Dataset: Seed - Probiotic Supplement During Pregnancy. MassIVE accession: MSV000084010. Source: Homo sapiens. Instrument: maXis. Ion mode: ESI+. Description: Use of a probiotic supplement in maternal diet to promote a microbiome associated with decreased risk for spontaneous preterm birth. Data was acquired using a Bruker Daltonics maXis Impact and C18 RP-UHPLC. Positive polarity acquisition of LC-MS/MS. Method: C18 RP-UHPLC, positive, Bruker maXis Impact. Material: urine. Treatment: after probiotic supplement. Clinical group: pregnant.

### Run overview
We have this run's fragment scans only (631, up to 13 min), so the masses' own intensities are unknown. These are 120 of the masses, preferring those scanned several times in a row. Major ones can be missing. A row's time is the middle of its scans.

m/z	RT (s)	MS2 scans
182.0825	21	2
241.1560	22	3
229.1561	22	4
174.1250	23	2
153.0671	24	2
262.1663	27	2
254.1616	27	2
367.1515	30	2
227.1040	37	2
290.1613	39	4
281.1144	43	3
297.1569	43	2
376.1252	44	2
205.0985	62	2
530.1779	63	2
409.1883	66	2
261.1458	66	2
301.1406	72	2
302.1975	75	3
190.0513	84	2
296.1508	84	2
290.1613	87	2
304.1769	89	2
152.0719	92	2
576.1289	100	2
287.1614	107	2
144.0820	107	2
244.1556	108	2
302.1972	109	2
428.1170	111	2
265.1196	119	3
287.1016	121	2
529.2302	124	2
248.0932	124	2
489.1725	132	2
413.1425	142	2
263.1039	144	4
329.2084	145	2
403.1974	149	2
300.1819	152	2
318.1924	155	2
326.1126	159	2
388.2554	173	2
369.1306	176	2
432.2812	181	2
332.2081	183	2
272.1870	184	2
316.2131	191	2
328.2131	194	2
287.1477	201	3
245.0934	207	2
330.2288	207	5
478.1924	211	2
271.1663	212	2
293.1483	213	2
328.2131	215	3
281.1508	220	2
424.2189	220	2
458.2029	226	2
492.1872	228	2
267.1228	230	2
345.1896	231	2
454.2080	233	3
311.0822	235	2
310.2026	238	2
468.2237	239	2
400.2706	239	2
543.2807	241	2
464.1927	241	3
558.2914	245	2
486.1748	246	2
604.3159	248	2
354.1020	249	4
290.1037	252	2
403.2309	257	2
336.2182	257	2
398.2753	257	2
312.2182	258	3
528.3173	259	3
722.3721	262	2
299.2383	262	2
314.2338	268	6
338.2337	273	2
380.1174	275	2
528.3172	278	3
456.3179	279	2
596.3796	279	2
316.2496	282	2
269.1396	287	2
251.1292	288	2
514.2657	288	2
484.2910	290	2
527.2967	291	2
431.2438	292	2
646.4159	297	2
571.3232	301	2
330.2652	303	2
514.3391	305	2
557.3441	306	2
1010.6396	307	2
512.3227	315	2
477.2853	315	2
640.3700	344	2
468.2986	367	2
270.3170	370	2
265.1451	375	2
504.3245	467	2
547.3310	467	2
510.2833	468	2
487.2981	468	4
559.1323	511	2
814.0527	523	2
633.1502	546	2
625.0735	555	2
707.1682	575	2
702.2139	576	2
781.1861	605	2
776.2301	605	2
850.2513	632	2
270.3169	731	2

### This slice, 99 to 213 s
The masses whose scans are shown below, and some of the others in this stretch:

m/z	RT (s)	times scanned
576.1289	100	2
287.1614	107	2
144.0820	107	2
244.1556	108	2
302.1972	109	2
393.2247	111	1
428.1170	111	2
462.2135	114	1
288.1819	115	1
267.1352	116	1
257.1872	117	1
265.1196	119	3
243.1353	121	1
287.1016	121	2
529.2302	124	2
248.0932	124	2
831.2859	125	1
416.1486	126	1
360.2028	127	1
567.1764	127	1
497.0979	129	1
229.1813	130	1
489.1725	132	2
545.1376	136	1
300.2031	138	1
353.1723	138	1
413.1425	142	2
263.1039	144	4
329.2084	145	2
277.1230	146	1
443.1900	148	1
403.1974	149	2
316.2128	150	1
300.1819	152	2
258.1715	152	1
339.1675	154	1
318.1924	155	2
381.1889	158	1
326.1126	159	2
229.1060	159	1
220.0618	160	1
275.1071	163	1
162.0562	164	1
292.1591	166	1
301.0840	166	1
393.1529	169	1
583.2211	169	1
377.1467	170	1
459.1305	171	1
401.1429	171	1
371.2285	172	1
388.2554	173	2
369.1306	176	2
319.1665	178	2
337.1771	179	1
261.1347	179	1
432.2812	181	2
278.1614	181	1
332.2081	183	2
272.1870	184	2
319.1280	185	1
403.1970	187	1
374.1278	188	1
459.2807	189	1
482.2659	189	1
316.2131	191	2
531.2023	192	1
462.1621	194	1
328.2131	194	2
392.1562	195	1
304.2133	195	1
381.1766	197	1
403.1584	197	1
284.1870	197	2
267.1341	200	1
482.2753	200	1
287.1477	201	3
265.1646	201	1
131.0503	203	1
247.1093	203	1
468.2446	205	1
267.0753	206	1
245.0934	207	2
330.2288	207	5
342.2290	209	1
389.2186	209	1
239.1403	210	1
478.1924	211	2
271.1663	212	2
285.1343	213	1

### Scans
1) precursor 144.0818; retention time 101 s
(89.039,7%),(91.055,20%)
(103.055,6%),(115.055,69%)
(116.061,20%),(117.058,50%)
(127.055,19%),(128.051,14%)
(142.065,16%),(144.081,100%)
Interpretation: The ion is C10H10N+. (p = 1.00). Likely class: Indoles and derivatives.
Annotated peaks: 89.039: C7H5+; 91.055: C7H7+; 103.055: C8H7+; 115.055: C9H7+; 127.055: C10H7+; 128.051: C9H6N+; 144.081: C10H10N+ (precursor)

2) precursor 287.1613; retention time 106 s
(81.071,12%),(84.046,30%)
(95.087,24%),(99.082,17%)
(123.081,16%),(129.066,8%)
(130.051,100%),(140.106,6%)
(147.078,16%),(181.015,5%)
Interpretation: C13H23N2O5+; most likely C13H22N2O5 as [M+H]+. No structure assigned. (p = 0.93). Likely class: Carboxylic acids and derivatives.
Annotated peaks: 81.071: C6H9+; 84.046: C4H6NO+; 95.087: C7H11+; 99.082: C6H11O+; 123.081: C8H11O+; 129.066: C5H9N2O2+; 130.051: C5H8NO3+; 147.078: C5H11N2O3+

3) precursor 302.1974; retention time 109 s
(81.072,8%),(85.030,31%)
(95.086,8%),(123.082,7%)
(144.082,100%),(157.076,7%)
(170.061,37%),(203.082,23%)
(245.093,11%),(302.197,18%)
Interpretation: Tentative composition C15H28NO5+. (p = 0.59). Likely class: Fatty Acyls.
Annotated peaks: 81.072: C6H9+; 85.030: C4H5O2+; 95.086: C7H11+; 123.082: C8H11O+; 144.082: C10H10N+; 302.197: C15H28NO5+ (precursor)

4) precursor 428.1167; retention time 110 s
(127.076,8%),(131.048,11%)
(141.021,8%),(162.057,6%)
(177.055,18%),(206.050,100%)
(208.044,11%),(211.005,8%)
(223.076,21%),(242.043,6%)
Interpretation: Candidate ion formulas, none certain: C20H23NNaO6S+, score 0.10. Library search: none.

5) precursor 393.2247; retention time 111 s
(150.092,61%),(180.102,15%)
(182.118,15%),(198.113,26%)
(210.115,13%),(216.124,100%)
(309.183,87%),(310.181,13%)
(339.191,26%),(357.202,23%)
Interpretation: C17H33N2O8+; most likely C17H32N2O8 as [M+H]+. No structure assigned. (p = 0.95). Likely class: Carboxylic acids and derivatives.
Annotated peaks: 150.092: C9H12NO+; 180.102: C10H14NO2+; 182.118: C10H16NO2+; 198.113: C10H16NO3+; 210.115: C11H16NO3+; 216.124: C10H18NO4+; 309.183: C16H25N2O4+; 357.202: C17H29N2O6+

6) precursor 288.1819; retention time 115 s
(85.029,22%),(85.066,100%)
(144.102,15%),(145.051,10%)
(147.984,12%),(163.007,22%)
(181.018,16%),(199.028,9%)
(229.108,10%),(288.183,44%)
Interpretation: The ion is C14H26NO5+. (p = 0.98). Likely class: Fatty Acyls.
Annotated peaks: 85.029: C4H5O2+; 85.066: C5H9O+; 144.102: C7H14NO2+; 145.051: C6H9O4+; 229.108: C11H17O5+; 288.183: C14H26NO5+ (precursor)

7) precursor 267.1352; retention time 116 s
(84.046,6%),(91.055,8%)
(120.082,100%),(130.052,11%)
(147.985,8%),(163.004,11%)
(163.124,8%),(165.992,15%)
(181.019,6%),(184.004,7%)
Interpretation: Tentative composition C13H19N2O4+. (p = 0.65).
Annotated peaks: 84.046: C4H6NO+; 91.055: C7H7+; 120.082: C8H10N+; 130.052: C5H8NO3+; 163.124: C10H15N2+

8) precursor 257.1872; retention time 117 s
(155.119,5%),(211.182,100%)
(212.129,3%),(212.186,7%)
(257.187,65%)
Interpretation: C13H25N2O3+; most likely C13H24N2O3 as [M+H]+. No structure assigned. (p = 0.85). Likely class: Carboxylic acids and derivatives.
Annotated peaks: 155.119: C8H15N2O+; 211.182: C12H23N2O+; 257.187: C13H25N2O3+ (precursor)

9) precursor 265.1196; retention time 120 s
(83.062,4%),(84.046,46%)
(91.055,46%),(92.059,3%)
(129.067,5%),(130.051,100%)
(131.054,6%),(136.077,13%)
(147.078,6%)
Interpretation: [M+H]+ of Phenylacetylglutamine (C13H16N2O4); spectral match. NC(=O)CCC(NC(=O)Cc1ccccc1)C(=O)O. (Organic acids and derivatives > Carboxylic acids and derivatives).
Annotated peaks: 83.062: C4H7N2+; 84.046: C4H6NO+; 91.055: C7H7+ benzyl/tropylium; 129.067: C5H9N2O2+; 130.051: C5H8NO3+ (piece *C(CCC(N)=O)C(=O)O); 136.077: C8H10NO+ (piece *NC(=O)Cc1ccccc1); 147.078: C5H11N2O3+ (piece *NC(CCC(N)=O)C(=O)O)

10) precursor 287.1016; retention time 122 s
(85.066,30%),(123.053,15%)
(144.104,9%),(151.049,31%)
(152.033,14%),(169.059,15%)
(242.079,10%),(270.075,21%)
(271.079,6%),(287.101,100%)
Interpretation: Appears at about the same time as scan 9, and together they fit one molecule, C13H16N2O4, as [M+H]+ there and [M+Na]+ here. [M+Na]+ of C13H16N2O4, probably Phenylacetylglutamine, NC(=O)CCC(NC(=O)Cc1ccccc1)C(=O)O. (p = 0.84). Likely class: Carboxylic acids and derivatives.
Annotated peaks: 85.066: C5H9O+; 123.053: C4H8N2NaO+; 144.104: C7H14NO2+; 151.049: C5H8N2NaO2+; 152.033: C5H7NNaO3+; 169.059: C5H10N2NaO3+; 242.079: C12H13NNaO3+; 270.075: C13H13NNaO4+; 287.101: C13H16N2NaO4+ (precursor)
Structure candidates for C13H16N2O4 [M+Na]+, most likely first: Phenylacetylglutamine, NC(=O)CCC(NC(=O)Cc1ccccc1)C(=O)O 0.84; none of these 0.16

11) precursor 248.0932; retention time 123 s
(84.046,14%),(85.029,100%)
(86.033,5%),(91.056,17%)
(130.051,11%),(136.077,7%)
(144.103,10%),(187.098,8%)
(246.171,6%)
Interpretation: C13H14NO4+; most likely C13H13NO4 as [M+H]+. No structure assigned. (p = 0.74).
Annotated peaks: 84.046: C4H6NO+; 85.029: C4H5O2+; 91.056: C7H7+; 130.051: C5H8NO3+; 136.077: C8H10NO+

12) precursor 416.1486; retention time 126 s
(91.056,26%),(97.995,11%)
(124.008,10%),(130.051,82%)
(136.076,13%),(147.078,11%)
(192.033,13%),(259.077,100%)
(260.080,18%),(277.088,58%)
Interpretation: By mass alone: 130.051 C5H8NO3+, 91.056 C7H7+. Often a marker: 91.056 (benzyl or tropylium); isomers are possible. No confident formula. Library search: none.

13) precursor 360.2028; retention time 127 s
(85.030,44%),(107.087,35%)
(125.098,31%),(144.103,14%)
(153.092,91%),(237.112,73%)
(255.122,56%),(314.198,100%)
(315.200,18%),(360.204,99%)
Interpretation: C17H30NO7+; most likely C17H29NO7 as [M+H]+. No structure assigned. (p = 0.81). Likely class: Fatty Acyls.
Annotated peaks: 85.030: C4H5O2+; 107.087: C8H11+; 125.098: C8H13O+; 144.103: C7H14NO2+; 153.092: C9H13O2+; 314.198: C16H28NO5+; 360.204: C17H30NO7+ (precursor)

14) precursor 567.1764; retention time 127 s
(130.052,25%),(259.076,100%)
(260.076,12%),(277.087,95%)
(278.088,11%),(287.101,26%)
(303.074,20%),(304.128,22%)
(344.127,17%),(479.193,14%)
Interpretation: Candidate ion formulas, none certain: C30H28N2NaO8+, score 0.10. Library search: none.

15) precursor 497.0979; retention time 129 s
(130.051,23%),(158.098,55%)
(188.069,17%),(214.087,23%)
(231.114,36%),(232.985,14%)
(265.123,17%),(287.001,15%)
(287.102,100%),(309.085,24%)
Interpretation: By mass alone: 158.098 C11H12N+. No confident formula. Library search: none.

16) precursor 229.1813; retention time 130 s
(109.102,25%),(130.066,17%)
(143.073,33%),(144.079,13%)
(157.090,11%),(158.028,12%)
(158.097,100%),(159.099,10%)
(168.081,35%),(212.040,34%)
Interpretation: Tentative composition C13H25O3+. The call may need more than this one scan. Much of the strong signal is not assigned to this ion.

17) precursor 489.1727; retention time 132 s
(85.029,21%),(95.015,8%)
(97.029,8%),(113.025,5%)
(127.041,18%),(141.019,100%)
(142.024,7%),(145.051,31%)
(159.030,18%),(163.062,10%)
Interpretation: C20H29N2O12+; most likely C20H25NO12 as [M+NH4]+. No structure assigned. (p = 0.98). Likely class: Organooxygen compounds.
Annotated peaks: 85.029: C4H5O2+; 95.015: C5H3O2+; 97.029: C5H5O2+; 113.025: C5H5O3+; 127.041: C6H7O3+; 141.019: C6H5O4+; 145.051: C6H9O4+; 159.030: C6H7O5+; 163.062: C6H11O5+

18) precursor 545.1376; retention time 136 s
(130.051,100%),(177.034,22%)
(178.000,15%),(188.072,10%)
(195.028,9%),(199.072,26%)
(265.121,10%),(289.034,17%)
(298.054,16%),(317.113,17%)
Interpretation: C21H29N4O9S2+; most likely C21H28N4O9S2 as [M+H]+. No structure assigned. (p = 0.88). Likely class: Carboxylic acids and derivatives. A better scan would help confirm this.
Annotated peaks: 130.051: C5H8NO3+; 188.072: C11H10NO2+; 199.072: C8H11N2O4+; 265.121: C13H17N2O4+
Structure candidates for C21H28N4O9S2 [M+H]+, most likely first: NC(CSSCC(NC(=O)CCC(NC(=O)Cc1ccccc1)C(=O)O)C(=O)NCC(=O)O)C(=O)O (in silico) 0.16; none of these 0.84

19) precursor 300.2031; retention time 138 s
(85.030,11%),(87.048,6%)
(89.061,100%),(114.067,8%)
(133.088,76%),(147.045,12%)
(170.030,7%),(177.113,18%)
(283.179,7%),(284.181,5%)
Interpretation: [M+NH4]+ of C12H26O7, probably Hexaethylene glycol, OCCOCCOCCOCCOCCOCCO. (p = 0.88). Likely class: Organooxygen compounds.
Annotated peaks: 85.030: C4H5O2+; 89.061: C4H9O2+ (piece *CCOCCO); 133.088: C6H13O3+ (piece *CCOCCOCCO); 283.179: C12H27O7+
Structure candidates for C12H26O7 [M+NH4]+, most likely first: Hexaethylene glycol, OCCOCCOCCOCCOCCOCCO 0.88; none of these 0.12

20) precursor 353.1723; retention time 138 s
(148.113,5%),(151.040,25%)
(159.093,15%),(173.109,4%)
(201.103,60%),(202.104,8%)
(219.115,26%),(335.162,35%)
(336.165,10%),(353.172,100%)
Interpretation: C17H25N2O6+; most likely C17H24N2O6 as [M+H]+. No structure assigned. (p = 0.91).
Annotated peaks: 148.113: C10H14N+; 151.040: C8H7O3+; 159.093: C10H11N2+; 173.109: C11H13N2+; 201.103: C12H13N2O+; 219.115: C12H15N2O2+; 335.162: C17H23N2O5+; 353.172: C17H25N2O6+ (precursor)

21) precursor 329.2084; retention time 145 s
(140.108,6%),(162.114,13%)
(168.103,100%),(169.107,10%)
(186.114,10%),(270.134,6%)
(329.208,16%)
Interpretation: C16H29N2O5+; most likely C16H28N2O5 as [M+H]+. No structure assigned. (p = 0.82).
Annotated peaks: 140.108: C8H14NO+; 162.114: C7H16NO3+; 168.103: C9H14NO2+; 186.114: C9H16NO3+; 270.134: C13H20NO5+; 329.208: C16H29N2O5+ (precursor)
Structure candidates for C16H28N2O5 [M+H]+, most likely first: C[N+](C)(C)CC(CC(=O)[O-])OC(=O)CCC(=O)N1CCCCC1 (in silico) 0.18; none of these 0.82

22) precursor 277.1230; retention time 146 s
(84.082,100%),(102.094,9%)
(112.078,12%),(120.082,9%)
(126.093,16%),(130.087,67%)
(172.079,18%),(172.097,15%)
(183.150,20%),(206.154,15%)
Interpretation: C11H21N2O4S+; most likely C11H20N2O4S as [M+H]+. No structure assigned. (p = 0.95). Likely class: Carboxylic acids and derivatives.
Annotated peaks: 84.082: C5H10N+; 120.082: C8H10N+; 126.093: C7H12NO+; 130.087: C6H12NO2+; 172.079: C8H14NOS+; 172.097: C8H14NO3+; 183.150: C10H19N2O+
Structure candidates for C11H20N2O4S [M+H]+, most likely first: CC(=O)NC(CCCCNC(=O)CCS)C(=O)O (in silico) 0.14; none of these 0.86

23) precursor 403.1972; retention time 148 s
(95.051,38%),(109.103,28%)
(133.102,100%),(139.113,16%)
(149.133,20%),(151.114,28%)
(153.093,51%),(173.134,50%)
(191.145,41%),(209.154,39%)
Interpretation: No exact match. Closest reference: a known compound, CC(=O)CCC1=C(C)C(OC2OC(CO)C(O)C(O)C2O)C(O)CC1(C)C ([M+H-H2O]+ 371.2064), shifted by +31.9898 (+O2). That gives C19H31O9+. Suggests two more oxygens. Treat the relationship as a lead only.
Annotated peaks: 95.051: C6H7O+; 109.103: C8H13+; 133.102: C10H13+; 139.113: C9H15O+; 149.133: C11H17+; 151.114: C10H15O+; 153.093: C9H13O2+; 173.134: C13H17+; 191.145: C13H19O+; 209.154: C13H21O2+

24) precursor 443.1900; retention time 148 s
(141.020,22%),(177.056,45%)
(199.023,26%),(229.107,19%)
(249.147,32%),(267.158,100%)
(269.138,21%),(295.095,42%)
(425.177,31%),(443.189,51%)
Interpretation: Tentative composition C19H32NaO10+. A better scan would help confirm this. (p = 0.74).
Annotated peaks: 141.020: C6H5O4+; 177.056: C10H9O3+; 199.023: C6H8NaO6+; 249.147: C13H22NaO3+; 267.158: C13H24NaO4+; 443.189: C19H32NaO10+ (precursor)

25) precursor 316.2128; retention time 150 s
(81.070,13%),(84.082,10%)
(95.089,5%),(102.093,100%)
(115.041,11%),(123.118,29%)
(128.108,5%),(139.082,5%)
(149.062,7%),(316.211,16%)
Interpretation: C16H30NO5+; most likely C16H29NO5 as [M+H]+. No structure assigned. (p = 0.88). Likely class: Fatty Acyls.
Annotated peaks: 81.070: C6H9+; 84.082: C5H10N+; 102.093: C5H12NO+; 115.041: C5H7O3+; 123.118: C9H15+; 128.108: C7H14NO+; 149.062: C9H9O2+; 316.211: C16H30NO5+ (precursor)
Structure candidates for C16H29NO5 [M+H]+, most likely first: COC(=O)CCC(=O)OCCN1C(C)(C)CC(O)CC1(C)C 0.11; CC1(C)CC(OC(=O)CCCC(=O)O)CC(C)(C)N1CCO (in silico) 0.03; COC(=O)CCC(=O)OC1CC(C)(C)N(CCO)C(C)(C)C1 (in silico) 0.03; none of these 0.83

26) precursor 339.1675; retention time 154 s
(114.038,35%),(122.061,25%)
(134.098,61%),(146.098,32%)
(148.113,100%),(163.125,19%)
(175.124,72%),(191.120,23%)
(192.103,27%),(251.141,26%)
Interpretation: By mass alone: 148.113 C10H14N+, 146.098 C10H12N+, 134.098 C9H12N+. Candidate ion formulas, none certain: C15H23N4O5+, score 0.14. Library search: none.

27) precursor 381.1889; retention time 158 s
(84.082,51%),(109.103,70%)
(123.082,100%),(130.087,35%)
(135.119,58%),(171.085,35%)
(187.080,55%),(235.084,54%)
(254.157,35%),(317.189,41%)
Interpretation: By mass alone: 135.119 C10H15+, 109.103 C8H13+, 84.082 C5H10N+. Often a marker: 84.082 (lysine or pipecolate immonium); isomers are possible. Candidate ion formulas, none certain: C16H33N2O4S2+, score 0.12. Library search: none.

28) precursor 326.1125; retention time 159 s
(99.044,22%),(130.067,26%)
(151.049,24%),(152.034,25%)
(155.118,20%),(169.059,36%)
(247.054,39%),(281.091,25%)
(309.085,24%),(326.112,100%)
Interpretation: The ion is C15H17N3NaO4+. (p = 0.97). Likely class: Carboxylic acids and derivatives. A better scan would help confirm this.
Annotated peaks: 99.044: C5H7O2+; 130.067: C9H8N+; 151.049: C5H8N2NaO2+; 152.034: C5H7NNaO3+; 169.059: C5H10N2NaO3+; 281.091: C14H14N2NaO3+; 309.085: C15H14N2NaO4+; 326.112: C15H17N3NaO4+ (precursor)

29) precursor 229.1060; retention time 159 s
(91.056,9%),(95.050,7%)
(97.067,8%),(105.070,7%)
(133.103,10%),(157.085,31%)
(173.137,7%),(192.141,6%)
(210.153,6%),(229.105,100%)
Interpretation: By mass alone: 91.056 C7H7+. Often a marker: 91.056 (benzyl or tropylium); isomers are possible. No confident formula. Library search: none.

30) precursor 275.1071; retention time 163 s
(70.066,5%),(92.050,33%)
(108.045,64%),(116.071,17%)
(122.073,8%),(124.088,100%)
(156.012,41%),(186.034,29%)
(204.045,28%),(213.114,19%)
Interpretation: By mass alone: 116.071 C5H10NO2+, 92.050 C6H6N+, 70.066 C4H8N+. Candidate ion formulas, none certain: C11H19N2O4S+, score 0.45. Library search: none.

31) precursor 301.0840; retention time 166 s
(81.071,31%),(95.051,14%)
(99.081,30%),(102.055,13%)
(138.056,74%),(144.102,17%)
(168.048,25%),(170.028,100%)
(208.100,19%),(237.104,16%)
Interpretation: By mass alone: 102.055 C4H8NO2+, 95.051 C6H7O+, 81.071 C6H9+. No confident formula. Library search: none.

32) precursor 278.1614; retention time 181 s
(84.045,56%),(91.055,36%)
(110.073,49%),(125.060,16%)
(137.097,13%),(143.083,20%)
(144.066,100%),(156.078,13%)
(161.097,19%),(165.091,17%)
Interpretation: Tentative composition C12H24NO6+. This ion alone may not settle the call. (p = 0.82).
Annotated peaks: 91.055: C7H7+; 125.060: C7H9O2+; 137.097: C9H13O+; 161.097: C11H13O+; 165.091: C10H13O2+

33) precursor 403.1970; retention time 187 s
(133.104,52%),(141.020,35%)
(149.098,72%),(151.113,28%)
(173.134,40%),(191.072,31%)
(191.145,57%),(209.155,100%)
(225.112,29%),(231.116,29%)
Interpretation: C19H31O9+; most likely C19H30O9 as [M+H]+. No structure assigned. (p = 0.83).
Annotated peaks: 141.020: C6H5O4+; 149.098: C10H13O+; 151.113: C10H15O+; 173.134: C13H17+; 191.072: C11H11O3+; 191.145: C13H19O+; 209.155: C13H21O2+; 225.112: C12H17O4+

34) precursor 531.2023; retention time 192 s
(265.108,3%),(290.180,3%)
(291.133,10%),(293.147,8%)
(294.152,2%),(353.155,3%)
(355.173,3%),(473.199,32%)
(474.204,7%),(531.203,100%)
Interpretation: Tentative composition C29H32NaO8+. (p = 0.55)

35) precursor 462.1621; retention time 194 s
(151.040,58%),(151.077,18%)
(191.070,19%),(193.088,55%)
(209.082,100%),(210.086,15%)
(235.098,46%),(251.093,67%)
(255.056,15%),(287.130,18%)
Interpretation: Tentative composition C19H28NO12+. (p = 0.53).
Annotated peaks: 151.040: C8H7O3+; 151.077: C9H11O2+; 191.070: C11H11O3+; 193.088: C11H13O3+; 209.082: C11H13O4+; 235.098: C13H15O4+; 251.093: C13H15O5+; 287.130: C17H19O4+

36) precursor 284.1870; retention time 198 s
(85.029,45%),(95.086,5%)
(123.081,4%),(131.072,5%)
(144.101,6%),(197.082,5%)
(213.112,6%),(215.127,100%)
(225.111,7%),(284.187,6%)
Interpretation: The ion is C15H26NO4+. A better scan would help confirm this.

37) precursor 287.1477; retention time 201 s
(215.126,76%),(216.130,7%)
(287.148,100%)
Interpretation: C12H24NaO6+; most likely C12H24O6 as [M+Na]+. No structure assigned. (p = 0.75). Likely class: Carboxylic acids and derivatives.
Annotated peaks: 215.126: C9H20NaO4+; 287.148: C12H24NaO6+ (precursor)
Structure candidates for C12H24O6 [M+Na]+, most likely first: 3-[2-[2-(2-propoxyethoxy)ethoxy]ethoxy]propanoic acid, CCCOCCOCCOCCOCCC(=O)O 0.41; CC(O)COC(C)COC(C)COC(C)C(=O)O (in silico) 0.04; none of these 0.55

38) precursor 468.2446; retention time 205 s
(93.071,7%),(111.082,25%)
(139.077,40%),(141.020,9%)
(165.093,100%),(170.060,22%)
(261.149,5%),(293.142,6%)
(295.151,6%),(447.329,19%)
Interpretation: Tentative composition C20H38NO11+. This ion alone may not settle the call. (p = 0.52).
Annotated peaks: 93.071: C7H9+; 111.082: C7H11O+; 139.077: C8H11O2+; 141.020: C6H5O4+; 165.093: C10H13O2+; 170.060: C11H8NO+

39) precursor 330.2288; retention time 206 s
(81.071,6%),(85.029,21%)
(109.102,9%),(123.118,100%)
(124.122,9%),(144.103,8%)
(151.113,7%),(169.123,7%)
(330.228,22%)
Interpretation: The ion is C17H32NO5+. (p = 0.98). Likely class: Fatty Acyls. A better scan would help confirm this.
Annotated peaks: 81.071: C6H9+; 85.029: C4H5O2+; 109.102: C8H13+; 123.118: C9H15+; 144.103: C7H14NO2+; 151.113: C10H15O+; 169.123: C10H17O2+; 330.228: C17H32NO5+ (precursor)

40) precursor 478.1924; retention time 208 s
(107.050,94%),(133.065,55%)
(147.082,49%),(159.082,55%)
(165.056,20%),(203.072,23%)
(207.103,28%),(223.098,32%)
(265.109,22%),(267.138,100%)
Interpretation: Candidate ion formulas, none certain: C20H32NO12+, score 0.35. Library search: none.

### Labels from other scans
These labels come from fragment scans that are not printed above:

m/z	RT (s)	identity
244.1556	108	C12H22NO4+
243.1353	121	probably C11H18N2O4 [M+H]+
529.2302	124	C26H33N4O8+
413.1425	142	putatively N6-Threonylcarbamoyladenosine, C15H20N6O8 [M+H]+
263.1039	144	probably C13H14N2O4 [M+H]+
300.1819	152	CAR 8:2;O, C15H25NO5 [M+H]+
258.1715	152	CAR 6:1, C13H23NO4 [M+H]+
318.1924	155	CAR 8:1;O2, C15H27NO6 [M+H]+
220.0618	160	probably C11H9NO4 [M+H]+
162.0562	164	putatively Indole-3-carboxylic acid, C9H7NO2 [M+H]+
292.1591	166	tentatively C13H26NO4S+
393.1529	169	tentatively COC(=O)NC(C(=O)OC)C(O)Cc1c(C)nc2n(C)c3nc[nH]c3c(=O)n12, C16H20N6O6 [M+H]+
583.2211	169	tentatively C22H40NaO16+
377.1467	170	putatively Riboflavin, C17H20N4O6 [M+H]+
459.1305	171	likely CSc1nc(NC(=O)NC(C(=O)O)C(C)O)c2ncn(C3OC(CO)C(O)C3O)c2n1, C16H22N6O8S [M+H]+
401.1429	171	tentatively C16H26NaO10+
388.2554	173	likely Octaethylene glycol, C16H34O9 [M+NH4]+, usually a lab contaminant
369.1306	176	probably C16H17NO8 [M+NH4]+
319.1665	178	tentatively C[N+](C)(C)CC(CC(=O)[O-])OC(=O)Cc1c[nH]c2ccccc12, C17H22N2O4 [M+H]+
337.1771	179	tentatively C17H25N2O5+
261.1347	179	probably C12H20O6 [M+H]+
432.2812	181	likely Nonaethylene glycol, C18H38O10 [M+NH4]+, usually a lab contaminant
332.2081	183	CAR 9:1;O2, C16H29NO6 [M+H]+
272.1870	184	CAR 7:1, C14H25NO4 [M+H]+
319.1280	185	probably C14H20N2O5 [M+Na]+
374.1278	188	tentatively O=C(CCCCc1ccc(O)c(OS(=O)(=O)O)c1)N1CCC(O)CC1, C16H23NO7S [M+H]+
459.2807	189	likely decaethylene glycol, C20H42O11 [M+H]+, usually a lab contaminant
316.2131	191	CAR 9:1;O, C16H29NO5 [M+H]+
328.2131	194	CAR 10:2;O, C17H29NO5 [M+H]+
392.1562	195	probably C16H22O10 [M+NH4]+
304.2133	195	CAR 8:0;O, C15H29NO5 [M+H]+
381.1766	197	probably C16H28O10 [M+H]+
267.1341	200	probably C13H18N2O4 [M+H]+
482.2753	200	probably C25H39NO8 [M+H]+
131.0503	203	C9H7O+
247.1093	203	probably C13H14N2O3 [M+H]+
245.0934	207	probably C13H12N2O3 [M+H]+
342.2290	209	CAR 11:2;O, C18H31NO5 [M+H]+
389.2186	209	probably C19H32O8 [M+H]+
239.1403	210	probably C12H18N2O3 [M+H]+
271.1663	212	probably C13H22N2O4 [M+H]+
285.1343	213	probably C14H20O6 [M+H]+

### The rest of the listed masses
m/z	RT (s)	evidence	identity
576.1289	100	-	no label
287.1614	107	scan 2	probably C13H22N2O5 [M+H]+
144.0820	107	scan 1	C10H10N+
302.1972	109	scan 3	tentatively C15H28NO5+
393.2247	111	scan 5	probably C17H32N2O8 [M+H]+
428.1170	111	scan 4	no label
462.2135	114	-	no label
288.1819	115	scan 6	C14H26NO5+
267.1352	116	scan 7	tentatively C13H19N2O4+
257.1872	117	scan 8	probably C13H24N2O3 [M+H]+
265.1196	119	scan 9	putatively Phenylacetylglutamine, C13H16N2O4 [M+H]+
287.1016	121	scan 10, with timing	probably [M+Na]+ of the molecule that gives 265.1196 (putatively Phenylacetylglutamine)
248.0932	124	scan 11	probably C13H13NO4 [M+H]+
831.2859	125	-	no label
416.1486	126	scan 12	no label
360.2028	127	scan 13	probably C17H29NO7 [M+H]+
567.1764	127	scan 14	no label
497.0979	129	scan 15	no label
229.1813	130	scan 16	tentatively C13H25O3+ (the spectrum may be mixed)
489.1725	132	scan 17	probably C20H25NO12 [M+NH4]+
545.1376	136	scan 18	probably C21H28N4O9S2 [M+H]+
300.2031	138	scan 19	likely Hexaethylene glycol, C12H26O7 [M+NH4]+, usually a lab contaminant
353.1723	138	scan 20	probably C17H24N2O6 [M+H]+
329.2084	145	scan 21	probably C16H28N2O5 [M+H]+
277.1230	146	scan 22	probably C11H20N2O4S [M+H]+
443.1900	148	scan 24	tentatively C19H32NaO10+
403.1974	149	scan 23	C19H31O9+
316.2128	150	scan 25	probably C16H29NO5 [M+H]+
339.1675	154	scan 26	no label
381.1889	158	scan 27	no label
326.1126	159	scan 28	probably C15H17N3NaO4+
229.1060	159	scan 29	no label
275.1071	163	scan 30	no label
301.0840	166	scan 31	no label
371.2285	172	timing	probably [M+H]+ of the molecule that gives 388.2554 (likely Octaethylene glycol), usually a lab contaminant
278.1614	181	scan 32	tentatively C12H24NO6+
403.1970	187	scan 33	probably C19H30O9 [M+H]+
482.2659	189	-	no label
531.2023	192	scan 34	tentatively C29H32NaO8+
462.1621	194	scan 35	tentatively C19H28NO12+
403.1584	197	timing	probably [M+Na]+ of the molecule that gives 381.1766 (C16H28O10)
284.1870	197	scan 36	probably C15H26NO4+
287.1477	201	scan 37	probably C12H24O6 [M+Na]+
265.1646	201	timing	probably [M+H]+ of the molecule that gives 287.1477 (C12H24O6)
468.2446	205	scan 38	tentatively C20H38NO11+
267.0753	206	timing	probably [M+Na]+ of the molecule that gives 245.0934 (C13H12N2O3)
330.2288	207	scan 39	probably C17H32NO5+
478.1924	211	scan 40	no label

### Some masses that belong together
- At 119 s, 2 masses probably come from one molecule, putatively Phenylacetylglutamine (C13H16N2O4): 265.1196 [M+H]+ and 287.1016 [M+Na]+.
- At 173 s, 2 masses probably come from one molecule, likely Octaethylene glycol (C16H34O9), usually a lab contaminant: 388.2554 [M+NH4]+ and 371.2285 [M+H]+.
- At 197 s, 2 masses probably come from one molecule, C16H28O10: 381.1766 [M+H]+ and 403.1584 [M+Na]+.
- At 201 s, 2 masses probably come from one molecule, C12H24O6: 287.1477 [M+Na]+ and 265.1646 [M+H]+.
- At 207 s, 2 masses probably come from one molecule, C13H12N2O3: 245.0934 [M+H]+ and 267.0753 [M+Na]+.